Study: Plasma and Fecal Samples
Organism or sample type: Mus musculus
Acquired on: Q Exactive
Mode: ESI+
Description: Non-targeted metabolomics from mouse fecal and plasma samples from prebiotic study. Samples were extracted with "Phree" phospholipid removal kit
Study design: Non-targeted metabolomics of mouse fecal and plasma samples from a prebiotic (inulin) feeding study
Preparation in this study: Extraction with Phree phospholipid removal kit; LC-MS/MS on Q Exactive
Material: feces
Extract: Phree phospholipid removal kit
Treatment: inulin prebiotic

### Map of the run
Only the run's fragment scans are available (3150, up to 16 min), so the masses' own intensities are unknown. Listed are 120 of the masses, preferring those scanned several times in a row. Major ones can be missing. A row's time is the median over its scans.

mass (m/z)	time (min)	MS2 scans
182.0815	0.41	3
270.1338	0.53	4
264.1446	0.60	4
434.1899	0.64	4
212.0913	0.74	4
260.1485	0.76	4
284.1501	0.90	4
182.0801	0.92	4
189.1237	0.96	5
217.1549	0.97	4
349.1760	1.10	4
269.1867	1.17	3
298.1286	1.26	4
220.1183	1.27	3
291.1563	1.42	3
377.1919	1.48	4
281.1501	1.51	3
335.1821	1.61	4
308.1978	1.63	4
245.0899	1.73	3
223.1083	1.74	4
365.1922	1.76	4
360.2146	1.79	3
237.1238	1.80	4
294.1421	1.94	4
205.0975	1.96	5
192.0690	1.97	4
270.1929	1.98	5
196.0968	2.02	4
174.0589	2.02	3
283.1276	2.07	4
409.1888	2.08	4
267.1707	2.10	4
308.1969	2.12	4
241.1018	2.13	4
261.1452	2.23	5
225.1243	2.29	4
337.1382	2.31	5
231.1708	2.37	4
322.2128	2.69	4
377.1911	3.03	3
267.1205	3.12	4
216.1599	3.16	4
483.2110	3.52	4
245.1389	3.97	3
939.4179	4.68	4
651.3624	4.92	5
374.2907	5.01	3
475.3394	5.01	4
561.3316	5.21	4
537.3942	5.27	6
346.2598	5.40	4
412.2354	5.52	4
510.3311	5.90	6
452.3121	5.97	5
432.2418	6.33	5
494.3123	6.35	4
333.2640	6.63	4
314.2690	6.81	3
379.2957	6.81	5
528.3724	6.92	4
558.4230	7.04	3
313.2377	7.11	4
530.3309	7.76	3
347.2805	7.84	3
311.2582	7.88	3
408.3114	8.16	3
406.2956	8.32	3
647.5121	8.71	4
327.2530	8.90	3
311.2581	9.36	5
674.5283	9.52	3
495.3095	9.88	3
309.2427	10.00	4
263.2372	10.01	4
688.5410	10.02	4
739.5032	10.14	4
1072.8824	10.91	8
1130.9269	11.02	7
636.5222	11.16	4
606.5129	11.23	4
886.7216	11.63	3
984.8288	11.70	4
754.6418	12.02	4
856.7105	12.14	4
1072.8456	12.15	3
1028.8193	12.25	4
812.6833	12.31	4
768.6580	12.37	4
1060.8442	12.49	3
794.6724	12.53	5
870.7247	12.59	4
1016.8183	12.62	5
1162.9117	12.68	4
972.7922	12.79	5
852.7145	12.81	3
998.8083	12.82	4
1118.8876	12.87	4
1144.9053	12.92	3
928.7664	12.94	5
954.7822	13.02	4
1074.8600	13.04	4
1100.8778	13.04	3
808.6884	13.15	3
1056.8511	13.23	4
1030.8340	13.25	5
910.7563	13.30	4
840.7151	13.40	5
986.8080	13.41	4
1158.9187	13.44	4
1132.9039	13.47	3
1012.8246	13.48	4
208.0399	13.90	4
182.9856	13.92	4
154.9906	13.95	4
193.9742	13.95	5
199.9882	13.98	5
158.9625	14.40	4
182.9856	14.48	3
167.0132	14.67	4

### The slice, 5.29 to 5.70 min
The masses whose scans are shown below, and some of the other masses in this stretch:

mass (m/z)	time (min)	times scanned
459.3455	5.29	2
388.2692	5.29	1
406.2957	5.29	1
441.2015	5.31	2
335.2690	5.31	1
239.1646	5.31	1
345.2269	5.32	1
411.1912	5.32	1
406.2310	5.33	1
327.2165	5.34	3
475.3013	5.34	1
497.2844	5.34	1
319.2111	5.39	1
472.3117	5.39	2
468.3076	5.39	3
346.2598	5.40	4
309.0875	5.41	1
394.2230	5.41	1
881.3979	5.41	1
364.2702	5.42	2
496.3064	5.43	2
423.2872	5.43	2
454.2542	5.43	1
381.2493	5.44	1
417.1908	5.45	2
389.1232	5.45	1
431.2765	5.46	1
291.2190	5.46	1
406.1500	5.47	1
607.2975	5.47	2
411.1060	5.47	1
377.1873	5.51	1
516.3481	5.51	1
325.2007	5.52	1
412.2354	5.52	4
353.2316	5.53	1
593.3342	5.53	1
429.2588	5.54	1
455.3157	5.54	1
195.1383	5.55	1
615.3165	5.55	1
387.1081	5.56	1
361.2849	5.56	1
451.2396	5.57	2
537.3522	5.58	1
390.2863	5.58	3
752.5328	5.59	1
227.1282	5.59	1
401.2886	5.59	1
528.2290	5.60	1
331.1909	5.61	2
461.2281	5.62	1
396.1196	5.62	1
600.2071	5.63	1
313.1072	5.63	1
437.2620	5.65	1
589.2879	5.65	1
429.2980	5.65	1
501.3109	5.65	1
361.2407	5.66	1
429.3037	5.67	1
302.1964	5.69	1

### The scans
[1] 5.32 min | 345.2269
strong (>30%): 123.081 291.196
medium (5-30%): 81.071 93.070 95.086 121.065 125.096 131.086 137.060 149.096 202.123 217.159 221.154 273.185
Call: C18H33O6+; most likely C18H32O6 as [M+H]+. No structure assigned.
Fragment ions: 81.071 = C6H9+; 93.070 = C7H9+; 95.086 = C7H11+; 121.065 = C8H9O+; 123.081 = C8H11O+; 125.096 = C8H13O+; 131.086 = C10H11+; 137.060 = C8H9O2+; 149.096 = C10H13O+; 217.159 = C15H21O+; 273.185 = C18H25O2+; 291.196 = C18H27O3+
Chance of each structure for C18H32O6 [M+H]+: 0.08 delta14-9-PhytoF, CCC(O)C=CC(O)C1CC(O)C(CCCCCCCC(=O)O)O1; 0.05 FA 18:2+4O, CCC(O)C1CC(O)C(C=CC(O)CCCCCCCC(=O)O)O1; 0.04 delta14-10-PhytoF, CCC(O)C=CC1OC(C(O)CCCCCCCC(=O)O)CC1O; 0.83 none of these

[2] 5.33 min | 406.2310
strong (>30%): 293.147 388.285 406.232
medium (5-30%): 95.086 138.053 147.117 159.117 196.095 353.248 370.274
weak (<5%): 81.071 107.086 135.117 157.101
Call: C19H33N3NaO5+; most likely C19H33N3O5 as [M+Na]+. No structure assigned.
Fragment ions: 81.071 = C6H9+; 95.086 = C7H11+; 107.086 = C8H11+; 135.117 = C10H15+; 138.053 = C5H9NNaO2+; 147.117 = C11H15+; 157.101 = C12H13+; 159.117 = C12H15+; 196.095 = C8H15NNaO3+; 293.147 = C13H22N2NaO4+; 406.232 = precursor

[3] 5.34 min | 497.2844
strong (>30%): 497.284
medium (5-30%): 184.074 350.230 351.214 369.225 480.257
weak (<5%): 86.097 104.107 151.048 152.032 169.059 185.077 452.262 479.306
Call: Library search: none. Formula candidates: C23H42N2NaO8+, score 0.65. If right, neutral C23H42N2O8, [M+Na]+. Assuming C23H42N2NaO8+: assigned product ions: 480.257 C23H39NNaO8+, 452.262 C22H39NNaO7+, 350.230 C18H33NNaO4+, 169.059 C5H10N2NaO3+, 152.032 C5H7NNaO3+, 151.048 C5H8N2NaO2+, 104.107 C5H14NO+, 86.097 C5H12N+. Losses from the precursor: NH3 to 480.257.

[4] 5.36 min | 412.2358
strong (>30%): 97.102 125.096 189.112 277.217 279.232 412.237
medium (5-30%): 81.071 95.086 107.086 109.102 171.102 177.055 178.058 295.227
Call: Best ion formula, uncertain: C18H38NO7S+.
Fragment ions: 81.071 = C6H9+; 95.086 = C7H11+; 97.102 = C7H13+; 107.086 = C8H11+; 109.102 = C8H13+; 125.096 = C8H13O+; 171.102 = C9H15O3+; 177.055 = C10H9O3+; 189.112 = C9H17O4+; 412.237 = precursor

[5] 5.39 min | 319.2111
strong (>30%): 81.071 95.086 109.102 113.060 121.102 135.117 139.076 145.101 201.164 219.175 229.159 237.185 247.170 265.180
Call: C16H31O6+; most likely C16H30O6 as [M+H]+. No structure assigned. Class: Fatty Acyls.
Fragment ions: 81.071 = C6H9+; 95.086 = C7H11+; 109.102 = C8H13+; 113.060 = C6H9O2+; 121.102 = C9H13+; 135.117 = C10H15+; 139.076 = C8H11O2+; 145.101 = C11H13+; 201.164 = C15H21+; 219.175 = C15H23O+; 229.159 = C16H21O+; 237.185 = C15H25O2+; 247.170 = C16H23O2+; 265.180 = C16H25O3+
Chance of each structure for C16H30O6 [M+H]+: 0.23 7,8-dihydroxyhexadecanedioic acid, O=C(O)CCCCCCCC(O)C(O)CCCCCC(=O)O; 0.77 none of these

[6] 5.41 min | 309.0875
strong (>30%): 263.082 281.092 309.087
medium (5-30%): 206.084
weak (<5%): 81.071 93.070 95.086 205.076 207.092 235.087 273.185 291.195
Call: The ion is C17H13N2O4+.
Fragment ions: 263.082 = C16H11N2O2+; 281.092 = C16H13N2O3+; 309.087 = precursor

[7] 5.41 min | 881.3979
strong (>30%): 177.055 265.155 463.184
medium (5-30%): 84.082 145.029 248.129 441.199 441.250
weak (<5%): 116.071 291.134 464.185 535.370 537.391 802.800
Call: The ion is C48H57N4O12+.
Fragment ions: 84.082 = C5H10N+; 145.029 = C9H5O2+; 177.055 = C10H9O3+; 248.129 = C14H18NO3+; 265.155 = C14H21N2O3+; 291.134 = C15H19N2O4+

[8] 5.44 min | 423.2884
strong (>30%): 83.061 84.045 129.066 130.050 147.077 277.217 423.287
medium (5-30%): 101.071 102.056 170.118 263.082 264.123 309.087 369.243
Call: Best ion formula, uncertain: C23H39N2O5+. This scan alone may not settle the call.
Fragment ions: 83.061 = C4H7N2+; 84.045 = C4H6NO+; 101.071 = C4H9N2O+; 102.056 = C4H8NO2+; 129.066 = C5H9N2O2+; 130.050 = C5H8NO3+; 147.077 = C5H11N2O3+; 170.118 = C9H16NO2+; 264.123 = C14H18NO4+; 277.217 = C18H29O2+; 423.287 = precursor

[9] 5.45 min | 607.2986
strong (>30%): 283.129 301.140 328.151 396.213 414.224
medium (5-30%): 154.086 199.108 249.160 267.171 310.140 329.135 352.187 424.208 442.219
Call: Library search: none. Formula candidates: C29H43N4O10+, score 0.18.

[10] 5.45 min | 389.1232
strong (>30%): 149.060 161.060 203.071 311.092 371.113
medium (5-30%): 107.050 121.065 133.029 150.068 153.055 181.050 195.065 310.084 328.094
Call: The ion is C20H21O8+.
Fragment ions: 107.050 = C7H7O+; 121.065 = C8H9O+; 133.029 = C8H5O2+; 149.060 = C9H9O2+; 153.055 = C8H9O3+; 161.060 = C10H9O2+; 181.050 = C9H9O4+; 195.065 = C10H11O4+; 203.071 = C12H11O3+; 311.092 = C18H15O5+; 371.113 = C20H19O7+

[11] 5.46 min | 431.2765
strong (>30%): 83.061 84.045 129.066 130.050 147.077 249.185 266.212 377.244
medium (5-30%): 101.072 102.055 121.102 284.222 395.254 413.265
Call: C21H39N2O7+; most likely C21H38N2O7 as [M+H]+. No structure assigned. Class: Carboxylic acids and derivatives.
Fragment ions: 83.061 = C4H7N2+; 84.045 = C4H6NO+; 101.072 = C4H9N2O+; 102.055 = C4H8NO2+; 121.102 = C9H13+; 129.066 = C5H9N2O2+; 130.050 = C5H8NO3+; 147.077 = C5H11N2O3+; 249.185 = C16H25O2+; 266.212 = C16H28NO2+; 284.222 = C16H30NO3+; 377.244 = C21H33N2O4+; 395.254 = C21H35N2O5+; 413.265 = C21H37N2O6+

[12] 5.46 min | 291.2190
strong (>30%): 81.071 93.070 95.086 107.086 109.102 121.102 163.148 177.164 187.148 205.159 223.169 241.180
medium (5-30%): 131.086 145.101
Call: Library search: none. Formula candidates: C16H27N4O+, score 0.08. Fragments with one fitting formula: 81.071 C6H9+.

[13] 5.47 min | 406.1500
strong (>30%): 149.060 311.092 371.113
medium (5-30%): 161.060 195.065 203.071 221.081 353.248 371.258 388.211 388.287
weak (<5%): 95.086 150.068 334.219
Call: C20H24NO8+; most likely C20H20O8 as [M+NH4]+. No structure assigned.
Fragment ions: 95.086 = C7H11+; 149.060 = C9H9O2+; 161.060 = C10H9O2+; 195.065 = C10H11O4+; 203.071 = C12H11O3+; 221.081 = C12H13O4+; 311.092 = C18H15O5+; 371.113 = C20H19O7+

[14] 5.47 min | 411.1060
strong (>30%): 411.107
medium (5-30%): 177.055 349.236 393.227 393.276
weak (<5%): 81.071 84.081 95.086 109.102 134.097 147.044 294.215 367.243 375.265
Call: Appears at about the same time as scan 13, and together they fit one molecule, C20H20O8, as [M+NH4]+ there and [M+Na]+ here. Without that clue: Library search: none. No confident formula. Fragments with one fitting formula: 134.097 C9H12N+, 109.102 C8H13+, 95.086 C7H11+, 84.081 C5H10N+, 81.071 C6H9+. Possible markers: 84.081 (lysine or pipecolate immonium).

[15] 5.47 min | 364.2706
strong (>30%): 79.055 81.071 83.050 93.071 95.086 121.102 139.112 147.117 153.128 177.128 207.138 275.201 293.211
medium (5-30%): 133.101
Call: Tentatively the lipid FA 18:1;O4 (C18H34O6, [M+NH4]+).
Fragment ions: 79.055 = C6H7+; 81.071 = C6H9+; 83.050 = C5H7O+; 93.071 = C7H9+; 95.086 = C7H11+; 121.102 = C9H13+; 133.101 = C10H13+; 139.112 = C9H15O+; 147.117 = C11H15+; 153.128 = C10H17O+; 177.128 = C12H17O+; 275.201 = C18H27O2+; 293.211 = C18H29O3+

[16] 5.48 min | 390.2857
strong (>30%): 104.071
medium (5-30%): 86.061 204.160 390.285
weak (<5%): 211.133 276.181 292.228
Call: Best ion formula, uncertain: C20H40NO6+. This scan alone may not settle the call.
Fragment ions: 86.061 = C4H8NO+; 104.071 = C4H10NO2+; 204.160 = C10H22NO3+; 390.285 = precursor

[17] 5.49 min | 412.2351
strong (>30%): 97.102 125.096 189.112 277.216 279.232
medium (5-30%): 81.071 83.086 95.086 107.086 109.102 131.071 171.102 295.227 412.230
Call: Best ion formula, uncertain: C18H38NO7S+.
Fragment ions: 81.071 = C6H9+; 83.086 = C6H11+; 95.086 = C7H11+; 97.102 = C7H13+; 107.086 = C8H11+; 109.102 = C8H13+; 125.096 = C8H13O+; 131.071 = C6H11O3+; 171.102 = C9H15O3+; 189.112 = C9H17O4+

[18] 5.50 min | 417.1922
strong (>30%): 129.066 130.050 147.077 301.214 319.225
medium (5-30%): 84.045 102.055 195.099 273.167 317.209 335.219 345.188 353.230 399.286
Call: Best ion formula, uncertain: C18H34NaO7S+. This scan alone may not settle the call.

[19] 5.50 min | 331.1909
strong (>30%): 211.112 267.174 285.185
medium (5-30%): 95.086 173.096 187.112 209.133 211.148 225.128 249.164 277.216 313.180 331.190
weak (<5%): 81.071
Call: Tentatively 15-Hydroxy-7-oxodehydroabietic acid, CC(C)(O)c1ccc2c(c1)C(=O)CC1C(C)(C(=O)O)CCCC21C or a related isomer (C20H26O4, [M+H]+). Class: Prenol lipids.
Fragment ions: 81.071 = C6H9+; 95.086 = C7H11+; 173.096 = C12H13O+; 187.112 = C13H15O+; 209.133 = C16H17+; 211.112 = C15H15O+; 211.148 = C16H19+; 225.128 = C16H17O+; 249.164 = C19H21+; 267.174 = C19H23O+; 285.185 = C19H25O2+; 313.180 = C20H25O3+; 331.190 = precursor
Chance of each structure for C20H26O4 [M+H]+: 0.24 15-Hydroxy-7-oxodehydroabietic acid, CC(C)(O)c1ccc2c(c1)C(=O)CC1C(C)(C(=O)O)CCCC21C; 0.12 C=C(CO)c1ccc2c(c1)C(O)CC1C(C)(C(=O)O)CCCC21C; 0.64 none of these

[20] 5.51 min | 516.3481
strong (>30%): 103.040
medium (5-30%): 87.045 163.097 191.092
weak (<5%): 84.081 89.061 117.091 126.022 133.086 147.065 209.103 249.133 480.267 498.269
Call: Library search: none. Formula candidates: C27H51NO6P+, score 0.10. Fragments with one fitting formula: 103.040 C4H7O3+, 87.045 C4H7O2+.

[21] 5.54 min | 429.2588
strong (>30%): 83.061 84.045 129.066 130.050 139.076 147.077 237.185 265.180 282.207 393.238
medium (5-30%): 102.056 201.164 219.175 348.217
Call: Best ion formula, uncertain: C21H37N2O7+.
Fragment ions: 83.061 = C4H7N2+; 84.045 = C4H6NO+; 102.056 = C4H8NO2+; 129.066 = C5H9N2O2+; 130.050 = C5H8NO3+; 139.076 = C8H11O2+; 147.077 = C5H11N2O3+; 201.164 = C15H21+; 219.175 = C15H23O+; 237.185 = C15H25O2+; 265.180 = C16H25O3+; 282.207 = C16H28NO3+; 348.217 = C20H30NO4+; 393.238 = C21H33N2O5+

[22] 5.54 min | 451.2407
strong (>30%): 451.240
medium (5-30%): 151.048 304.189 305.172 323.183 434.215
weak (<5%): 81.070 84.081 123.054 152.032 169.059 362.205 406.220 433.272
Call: Best ion formula, uncertain: C21H36N2NaO7+. This ion alone may not settle the call.
Fragment ions: 81.070 = C6H9+; 84.081 = C5H10N+; 123.054 = C4H8N2NaO+; 151.048 = C5H8N2NaO2+; 152.032 = C5H7NNaO3+; 169.059 = C5H10N2NaO3+; 304.189 = C16H27NNaO3+; 406.220 = C20H33NNaO6+; 434.215 = C21H33NNaO7+; 451.240 = precursor

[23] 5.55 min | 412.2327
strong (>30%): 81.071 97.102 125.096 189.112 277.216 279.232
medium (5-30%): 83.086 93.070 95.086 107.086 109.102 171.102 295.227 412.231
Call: Formula only (level 4): C21H33NO7, [M+H]+.
Fragment ions: 81.071 = C6H9+; 83.086 = C6H11+; 93.070 = C7H9+; 95.086 = C7H11+; 97.102 = C7H13+; 107.086 = C8H11+; 109.102 = C8H13+; 125.096 = C8H13O+; 171.102 = C9H15O3+; 189.112 = C9H17O4+; 277.216 = C18H29O2+; 279.232 = C18H31O2+; 295.227 = C18H31O3+; 412.231 = precursor

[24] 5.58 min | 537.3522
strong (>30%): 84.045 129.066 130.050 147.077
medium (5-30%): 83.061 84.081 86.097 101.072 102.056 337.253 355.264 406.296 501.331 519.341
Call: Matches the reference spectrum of Gln-CA. Formula C29H48N2O7, ion [M+H]+, structure CC(CCC(=O)NC(CCC(N)=O)C(=O)O)C1CCC2C3C(O)CC4CC(O)CCC4(C)C3CC(O)C12C. The isomer Gln-aMCA (CC(CCC(=O)NC(CCC(N)=O)C(=O)O)C1CCC2C3C(O)C(O)C4CC(O)CCC4(C)C3CCC12C) fits about as well.
Fragment ions: 83.061 = C4H7N2+; 84.045 = C4H6NO+; 84.081 = C5H10N+; 101.072 = C4H9N2O+; 102.056 = C4H8NO2+; 129.066 = C5H9N2O2+; 130.050 = C5H8NO3+; 147.077 = C5H11N2O3+; 355.264 = C24H35O2+; 501.331 = C29H45N2O5+; 519.341 = C29H47N2O6+

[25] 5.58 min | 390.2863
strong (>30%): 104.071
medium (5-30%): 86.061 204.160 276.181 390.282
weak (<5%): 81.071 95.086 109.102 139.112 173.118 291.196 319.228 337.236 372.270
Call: C20H40NO6+; most likely C20H39NO6 as [M+H]+. No structure assigned. This scan alone may not settle the call.
Fragment ions: 86.061 = C4H8NO+; 104.071 = C4H10NO2+; 109.102 = C8H13+; 204.160 = C10H22NO3+; 276.181 = C13H26NO5+; 291.196 = C18H27O3+; 390.282 = precursor
Chance of each structure for C20H39NO6 [M+H]+: 0.10 O=C(O)CNC(=O)CCCCCCCC(O)C(O)CCCCCCCCO (in silico); 0.90 none of these

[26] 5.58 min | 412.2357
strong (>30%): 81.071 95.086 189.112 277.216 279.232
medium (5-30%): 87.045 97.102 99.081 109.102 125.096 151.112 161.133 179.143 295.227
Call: Best ion formula, uncertain: C18H38NO7S+.
Fragment ions: 81.071 = C6H9+; 87.045 = C4H7O2+; 95.086 = C7H11+; 97.102 = C7H13+; 99.081 = C6H11O+; 109.102 = C8H13+; 125.096 = C8H13O+; 151.112 = C10H15O+; 161.133 = C12H17+; 179.143 = C12H19O+; 189.112 = C9H17O4+

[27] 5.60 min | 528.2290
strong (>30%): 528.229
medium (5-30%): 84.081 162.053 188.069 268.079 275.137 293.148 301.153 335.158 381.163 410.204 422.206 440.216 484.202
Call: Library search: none. No confident formula. Fragments with one fitting formula: 84.081 C5H10N+. Possible markers: 84.081 (lysine or pipecolate immonium).

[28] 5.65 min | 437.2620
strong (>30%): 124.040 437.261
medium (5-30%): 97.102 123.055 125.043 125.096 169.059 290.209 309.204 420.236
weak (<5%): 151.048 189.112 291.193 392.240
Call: Best ion formula, uncertain: C21H38N2NaO6+. This ion alone may not settle the call.
Fragment ions: 97.102 = C7H13+; 123.055 = C6H7N2O+; 124.040 = C6H6NO2+; 125.096 = C8H13O+; 151.048 = C5H8N2NaO2+; 169.059 = C5H10N2NaO3+; 189.112 = C9H17O4+; 290.209 = C16H29NNaO2+; 392.240 = C20H35NNaO5+; 420.236 = C21H35NNaO6+; 437.261 = precursor

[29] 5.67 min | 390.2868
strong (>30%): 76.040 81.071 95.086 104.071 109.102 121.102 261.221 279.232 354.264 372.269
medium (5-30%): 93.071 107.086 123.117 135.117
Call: C20H40NO6+; most likely C20H39NO6 as [M+H]+. No structure assigned. Class: Carboxylic acids and derivatives.
Fragment ions: 76.040 = C2H6NO2+; 81.071 = C6H9+; 93.071 = C7H9+; 95.086 = C7H11+; 104.071 = C4H10NO2+; 107.086 = C8H11+; 109.102 = C8H13+; 121.102 = C9H13+; 123.117 = C9H15+; 135.117 = C10H15+; 261.221 = C18H29O+; 279.232 = C18H31O2+; 354.264 = C20H36NO4+
Chance of each structure for C20H39NO6 [M+H]+: 0.12 O=C(O)CNC(=O)CCCCCCCC(O)C(O)CCCCCCCCO (in silico); 0.88 none of these

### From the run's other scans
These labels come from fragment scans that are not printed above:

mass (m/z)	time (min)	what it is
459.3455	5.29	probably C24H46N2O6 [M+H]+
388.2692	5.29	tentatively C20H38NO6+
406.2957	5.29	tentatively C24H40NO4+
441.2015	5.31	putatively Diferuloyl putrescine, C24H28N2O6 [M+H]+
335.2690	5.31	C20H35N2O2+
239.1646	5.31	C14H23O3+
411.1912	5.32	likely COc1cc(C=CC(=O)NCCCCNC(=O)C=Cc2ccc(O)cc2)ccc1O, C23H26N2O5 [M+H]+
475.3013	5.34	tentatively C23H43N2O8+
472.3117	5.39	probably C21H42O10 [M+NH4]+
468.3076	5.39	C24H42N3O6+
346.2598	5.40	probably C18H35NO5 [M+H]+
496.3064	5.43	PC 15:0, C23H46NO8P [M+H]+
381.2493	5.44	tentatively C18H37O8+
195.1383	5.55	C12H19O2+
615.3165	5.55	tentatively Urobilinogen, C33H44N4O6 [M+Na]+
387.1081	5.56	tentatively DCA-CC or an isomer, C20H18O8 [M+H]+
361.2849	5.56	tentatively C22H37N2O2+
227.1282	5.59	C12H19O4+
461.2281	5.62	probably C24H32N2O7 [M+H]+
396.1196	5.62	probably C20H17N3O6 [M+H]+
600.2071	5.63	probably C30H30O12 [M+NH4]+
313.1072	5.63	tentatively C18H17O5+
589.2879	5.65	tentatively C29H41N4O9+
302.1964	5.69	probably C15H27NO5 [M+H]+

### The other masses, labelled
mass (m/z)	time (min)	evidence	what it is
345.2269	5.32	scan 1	probably C18H32O6 [M+H]+
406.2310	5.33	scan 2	probably C19H33N3O5 [M+Na]+
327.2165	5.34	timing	probably [M+H-H2O]+ of the molecule that gives 345.2269 (C18H32O6)
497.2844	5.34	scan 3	unlabelled
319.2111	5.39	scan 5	probably C16H30O6 [M+H]+
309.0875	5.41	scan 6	C17H13N2O4+
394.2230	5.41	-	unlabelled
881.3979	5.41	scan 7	C48H57N4O12+
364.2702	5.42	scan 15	tentatively FA 18:1;O4, C18H34O6 [M+NH4]+
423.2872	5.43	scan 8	tentatively C23H39N2O5+
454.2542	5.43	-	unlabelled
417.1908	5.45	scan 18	tentatively C18H34NaO7S+
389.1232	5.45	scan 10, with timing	probably [M+H]+ of the molecule that gives 406.1500 (C20H20O8)
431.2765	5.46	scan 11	probably C21H38N2O7 [M+H]+
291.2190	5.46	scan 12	unlabelled
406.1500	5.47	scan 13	probably C20H20O8 [M+NH4]+
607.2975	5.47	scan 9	unlabelled
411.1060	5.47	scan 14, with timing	probably [M+Na]+ of the molecule that gives 406.1500 (C20H20O8)
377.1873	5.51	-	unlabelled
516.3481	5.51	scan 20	unlabelled
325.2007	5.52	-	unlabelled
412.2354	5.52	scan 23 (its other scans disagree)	probably C21H33NO7 [M+H]+
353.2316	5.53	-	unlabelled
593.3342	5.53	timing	probably [M+H]+ of the molecule that gives 615.3165 (tentatively Urobilinogen)
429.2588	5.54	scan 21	tentatively C21H37N2O7+
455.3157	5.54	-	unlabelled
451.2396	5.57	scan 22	tentatively C21H36N2NaO7+
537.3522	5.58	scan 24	putatively Gln-CA or an isomer, C29H48N2O7 [M+H]+
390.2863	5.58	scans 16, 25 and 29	probably C20H39NO6 [M+H]+
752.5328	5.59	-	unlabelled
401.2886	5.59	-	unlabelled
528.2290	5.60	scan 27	unlabelled
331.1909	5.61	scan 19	tentatively 15-Hydroxy-7-oxodehydroabietic acid or an isomer, C20H26O4 [M+H]+
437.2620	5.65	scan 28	tentatively C21H38N2NaO6+
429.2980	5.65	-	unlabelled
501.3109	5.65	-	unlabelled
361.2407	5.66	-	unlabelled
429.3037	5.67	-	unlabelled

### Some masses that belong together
- At 5.32 min, 2 masses probably come from one molecule, C18H32O6: 345.2269 [M+H]+ and 327.2165 [M+H-H2O]+.
- At 5.47 min, 3 masses probably come from one molecule, C20H20O8: 406.1500 [M+NH4]+, 389.1232 [M+H]+ and 411.1060 [M+Na]+.
- At 5.55 min, 2 masses probably come from one molecule, tentatively Urobilinogen (C33H44N4O6): 615.3165 [M+Na]+ and 593.3342 [M+H]+.